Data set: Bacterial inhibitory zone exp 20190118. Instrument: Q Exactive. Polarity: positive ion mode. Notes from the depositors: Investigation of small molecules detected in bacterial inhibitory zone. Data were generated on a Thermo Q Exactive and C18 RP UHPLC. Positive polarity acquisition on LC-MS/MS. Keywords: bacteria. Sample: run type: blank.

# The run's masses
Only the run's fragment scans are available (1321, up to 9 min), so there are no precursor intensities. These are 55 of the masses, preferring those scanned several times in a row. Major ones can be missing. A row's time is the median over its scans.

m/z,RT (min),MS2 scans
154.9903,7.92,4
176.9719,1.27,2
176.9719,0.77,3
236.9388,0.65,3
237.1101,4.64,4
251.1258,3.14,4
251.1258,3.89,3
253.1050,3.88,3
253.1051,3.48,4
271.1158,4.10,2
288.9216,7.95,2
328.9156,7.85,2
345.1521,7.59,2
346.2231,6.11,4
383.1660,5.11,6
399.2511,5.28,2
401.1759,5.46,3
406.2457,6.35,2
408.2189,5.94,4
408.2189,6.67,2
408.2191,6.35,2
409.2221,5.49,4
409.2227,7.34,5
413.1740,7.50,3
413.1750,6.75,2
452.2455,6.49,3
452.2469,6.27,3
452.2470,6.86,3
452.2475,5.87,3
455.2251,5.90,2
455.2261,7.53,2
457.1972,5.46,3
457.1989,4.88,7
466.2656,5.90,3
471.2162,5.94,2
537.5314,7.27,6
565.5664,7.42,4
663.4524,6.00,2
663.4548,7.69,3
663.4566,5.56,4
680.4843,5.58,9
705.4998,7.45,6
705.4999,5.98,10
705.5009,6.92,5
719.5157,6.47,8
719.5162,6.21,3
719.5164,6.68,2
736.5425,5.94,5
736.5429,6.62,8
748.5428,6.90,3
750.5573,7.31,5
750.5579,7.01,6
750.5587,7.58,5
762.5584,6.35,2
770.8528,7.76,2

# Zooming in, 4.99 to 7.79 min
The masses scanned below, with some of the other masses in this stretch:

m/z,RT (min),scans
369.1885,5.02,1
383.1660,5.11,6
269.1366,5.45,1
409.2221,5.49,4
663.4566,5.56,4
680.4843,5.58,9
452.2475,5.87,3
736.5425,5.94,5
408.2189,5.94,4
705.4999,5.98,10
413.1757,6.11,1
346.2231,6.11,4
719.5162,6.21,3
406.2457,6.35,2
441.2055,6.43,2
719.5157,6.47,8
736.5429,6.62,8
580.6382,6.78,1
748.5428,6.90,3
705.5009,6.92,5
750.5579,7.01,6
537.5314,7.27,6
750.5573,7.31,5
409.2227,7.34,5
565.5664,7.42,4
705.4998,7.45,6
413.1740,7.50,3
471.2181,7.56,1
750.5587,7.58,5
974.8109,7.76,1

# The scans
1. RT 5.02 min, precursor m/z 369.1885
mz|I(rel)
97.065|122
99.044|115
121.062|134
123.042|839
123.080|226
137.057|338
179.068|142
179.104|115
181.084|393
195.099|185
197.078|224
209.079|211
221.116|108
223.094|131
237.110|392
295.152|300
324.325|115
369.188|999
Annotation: Likely formula C17H30O7 ([M+Na]+, ion C17H30NaO7+). Estimated probability 0.83.
Peak formulas, by exact mass:
  97.065 C6H9O+
  99.044 C5H7O2+
  121.062 C6H10NaO+
  179.104 C9H16NaO2+
  181.084 C8H14NaO3+
  195.099 C9H16NaO3+
  197.078 C8H14NaO4+
  209.079 C9H14NaO4+
  221.116 C11H18NaO3+
  223.094 C10H16NaO4+
  237.110 C11H18NaO4+
  295.152 C14H24NaO5+
  369.188 C17H30NaO7+ (precursor)

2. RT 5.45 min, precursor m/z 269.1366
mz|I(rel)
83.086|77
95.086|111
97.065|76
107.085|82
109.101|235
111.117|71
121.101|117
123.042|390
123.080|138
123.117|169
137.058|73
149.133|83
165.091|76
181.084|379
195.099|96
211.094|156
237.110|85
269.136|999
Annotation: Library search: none. No formula scored well. Mass differences fit CH4O to 237.110. Fragments with one fitting formula: 149.133 C11H17+, 123.117 C9H15+, 121.101 C9H13+, 111.117 C8H15+, 109.101 C8H13+, 107.085 C8H11+, 95.086 C7H11+, 83.086 C6H11+.

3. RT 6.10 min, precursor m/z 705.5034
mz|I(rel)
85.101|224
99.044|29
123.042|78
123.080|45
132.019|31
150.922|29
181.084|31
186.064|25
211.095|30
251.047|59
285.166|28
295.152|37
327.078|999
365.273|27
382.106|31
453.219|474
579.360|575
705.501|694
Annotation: Ion formula probably C45H70O4P+. Estimated probability 0.67.
Ranked candidates for C45H69O4P [M+H]+:
  tris(2-nonylphenyl) phosphate, CCCCCCCCCc1ccccc1OP(=O)(Oc1ccccc1CCCCCCCCC)Oc1ccccc1CCCCCCCCC: 0.09
  tris[2-(7-methyloctyl)phenyl] phosphate, CC(C)CCCCCCc1ccccc1OP(=O)(Oc1ccccc1CCCCCCC(C)C)Oc1ccccc1CCCCCCC(C)C: 0.07
  tris(4-nonylphenyl) phosphate, CCCCCCCCCc1ccc(OP(=O)(Oc2ccc(CCCCCCCCC)cc2)Oc2ccc(CCCCCCCCC)cc2)cc1: 0.07
  CCCCCCC(C)(C)c1ccc(OP(=O)(Oc2ccc(C(C)(C)CCCCCC)cc2)Oc2ccc(C(C)(C)CCCCCC)cc2)cc1 (in silico): 0.04
  none of these: 0.73
Peak formulas, by exact mass:
  85.101 C6H13+
  251.047 C12H12O4P+
  327.078 C18H16O4P+
  453.219 C27H34O4P+
  579.360 C36H52O4P+
  705.501 C45H70O4P+ (precursor)

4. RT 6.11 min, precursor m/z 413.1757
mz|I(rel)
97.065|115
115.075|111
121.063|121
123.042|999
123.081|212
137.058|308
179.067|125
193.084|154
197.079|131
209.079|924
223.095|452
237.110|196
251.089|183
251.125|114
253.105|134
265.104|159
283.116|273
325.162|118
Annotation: Likely formula C18H30O9 ([M+Na]+, ion C18H30NaO9+). Estimated probability 0.82.
Peak formulas, by exact mass:
  97.065 C6H9O+
  115.075 C6H11O2+
  121.063 C6H10NaO+
  193.084 C9H14NaO3+
  197.079 C8H14NaO4+
  209.079 C9H14NaO4+
  223.095 C10H16NaO4+
  237.110 C11H18NaO4+
  251.089 C11H16NaO5+
  251.125 C12H20NaO4+
  253.105 C11H18NaO5+
  265.104 C12H18NaO5+
  325.162 C15H26NaO6+

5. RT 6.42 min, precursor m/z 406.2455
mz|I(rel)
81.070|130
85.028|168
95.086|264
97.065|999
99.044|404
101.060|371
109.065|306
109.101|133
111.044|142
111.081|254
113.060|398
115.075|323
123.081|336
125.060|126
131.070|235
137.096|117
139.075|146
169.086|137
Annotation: Likely formula C19H32O8 ([M+NH4]+, ion C19H36NO8+). Estimated probability 0.88.
Peak formulas, by exact mass:
  81.070 C6H9+
  85.028 C4H5O2+
  95.086 C7H11+
  97.065 C6H9O+
  99.044 C5H7O2+
  101.060 C5H9O2+
  109.065 C7H9O+
  109.101 C8H13+
  111.044 C6H7O2+
  111.081 C7H11O+
  113.060 C6H9O2+
  115.075 C6H11O2+
  125.060 C7H9O2+
  131.070 C6H11O3+
  137.096 C9H13O+
  139.075 C8H11O2+
  169.086 C9H13O3+

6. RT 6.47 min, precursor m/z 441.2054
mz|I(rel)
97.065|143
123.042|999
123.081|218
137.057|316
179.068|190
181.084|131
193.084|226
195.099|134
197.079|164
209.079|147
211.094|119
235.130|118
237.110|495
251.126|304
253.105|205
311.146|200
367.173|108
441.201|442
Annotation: Likely magnesium adduct ion: MgC17H34N2O8Na+. Estimated probability 0.56.

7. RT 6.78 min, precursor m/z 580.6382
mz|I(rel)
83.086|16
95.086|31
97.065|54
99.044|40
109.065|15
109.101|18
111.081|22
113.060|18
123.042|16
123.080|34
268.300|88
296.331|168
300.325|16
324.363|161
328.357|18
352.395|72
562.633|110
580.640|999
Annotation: Likely formula C39H81NO ([M+H]+, ion C39H82NO+). Estimated probability 0.90.
Peak formulas, by exact mass:
  83.086 C6H11+
  95.086 C7H11+
  109.101 C8H13+
  268.300 C18H38N+
  296.331 C20H42N+
  300.325 C19H42NO+
  324.363 C22H46N+
  328.357 C21H46NO+
  352.395 C24H50N+
  580.640 C39H82NO+ (precursor)

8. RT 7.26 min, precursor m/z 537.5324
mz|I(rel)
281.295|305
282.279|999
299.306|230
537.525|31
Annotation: Likely N-[2-(hexadecanoylamino)ethyl]hexadecanamide, CCCCCCCCCCCCCCCC(=O)NCCNC(=O)CCCCCCCCCCCCCCC or a close isomer (C34H68N2O2, [M+H]+). Estimated probability 0.73. Likely class: Fatty Acyls.
Peak formulas, by exact mass:
  281.295 C18H37N2+
  282.279 C18H36NO+
  299.306 C18H39N2O+

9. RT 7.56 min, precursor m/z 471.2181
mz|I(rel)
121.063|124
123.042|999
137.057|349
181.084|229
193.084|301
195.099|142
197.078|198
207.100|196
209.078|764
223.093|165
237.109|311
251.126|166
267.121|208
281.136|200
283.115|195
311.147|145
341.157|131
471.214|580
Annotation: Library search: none. Formula candidates: C21H36NaO10+ 0.13.

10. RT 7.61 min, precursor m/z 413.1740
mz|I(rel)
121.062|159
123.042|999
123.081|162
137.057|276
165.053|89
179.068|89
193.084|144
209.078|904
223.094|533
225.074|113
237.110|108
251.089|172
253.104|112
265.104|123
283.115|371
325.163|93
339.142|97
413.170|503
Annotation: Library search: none. No formula scored well.

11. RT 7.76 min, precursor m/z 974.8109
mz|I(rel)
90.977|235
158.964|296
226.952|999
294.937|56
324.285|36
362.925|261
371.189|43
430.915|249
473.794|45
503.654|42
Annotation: Reads as salt cluster ion. Estimated probability 0.88.

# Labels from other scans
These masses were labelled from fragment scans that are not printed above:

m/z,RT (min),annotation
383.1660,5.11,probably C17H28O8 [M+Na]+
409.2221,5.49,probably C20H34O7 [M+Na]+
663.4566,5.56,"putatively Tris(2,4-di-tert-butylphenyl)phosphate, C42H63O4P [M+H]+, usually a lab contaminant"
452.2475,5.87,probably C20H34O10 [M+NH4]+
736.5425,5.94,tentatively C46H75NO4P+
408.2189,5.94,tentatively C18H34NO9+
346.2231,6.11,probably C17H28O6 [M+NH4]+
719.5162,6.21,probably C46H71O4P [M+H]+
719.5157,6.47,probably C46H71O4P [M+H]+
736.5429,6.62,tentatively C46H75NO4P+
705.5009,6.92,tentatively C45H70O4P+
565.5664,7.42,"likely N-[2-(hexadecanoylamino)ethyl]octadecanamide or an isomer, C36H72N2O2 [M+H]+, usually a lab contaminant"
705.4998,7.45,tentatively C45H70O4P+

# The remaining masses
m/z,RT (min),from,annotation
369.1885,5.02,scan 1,probably C17H30O7 [M+Na]+
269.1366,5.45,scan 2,not assigned
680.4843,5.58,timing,"probably [M+NH4]+ of the molecule that gives 663.4566 (putatively Tris(2,4-di-tert-butylphenyl)phosphate), usually a lab contaminant"
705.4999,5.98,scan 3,tentatively C45H70O4P+
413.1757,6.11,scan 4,probably C18H30O9 [M+Na]+
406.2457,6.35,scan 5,probably C19H32O8 [M+NH4]+
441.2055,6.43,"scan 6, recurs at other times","probably a magnesium adduct ion (perhaps background, or a peak's tail)"
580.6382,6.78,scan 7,probably C39H81NO [M+H]+
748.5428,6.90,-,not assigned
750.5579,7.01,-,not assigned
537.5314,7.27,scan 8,"likely N-[2-(hexadecanoylamino)ethyl]hexadecanamide or an isomer, C34H68N2O2 [M+H]+, usually a lab contaminant"
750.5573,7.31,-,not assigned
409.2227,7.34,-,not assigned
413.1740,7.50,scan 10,not assigned
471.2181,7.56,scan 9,not assigned
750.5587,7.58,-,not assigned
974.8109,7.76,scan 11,probably a salt cluster ion

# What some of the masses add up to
- At 5.56 min, 2 masses probably come from one molecule, putatively Tris(2,4-di-tert-butylphenyl)phosphate (C42H63O4P), usually a lab contaminant: 663.4566 [M+H]+ and 680.4843 [M+NH4]+.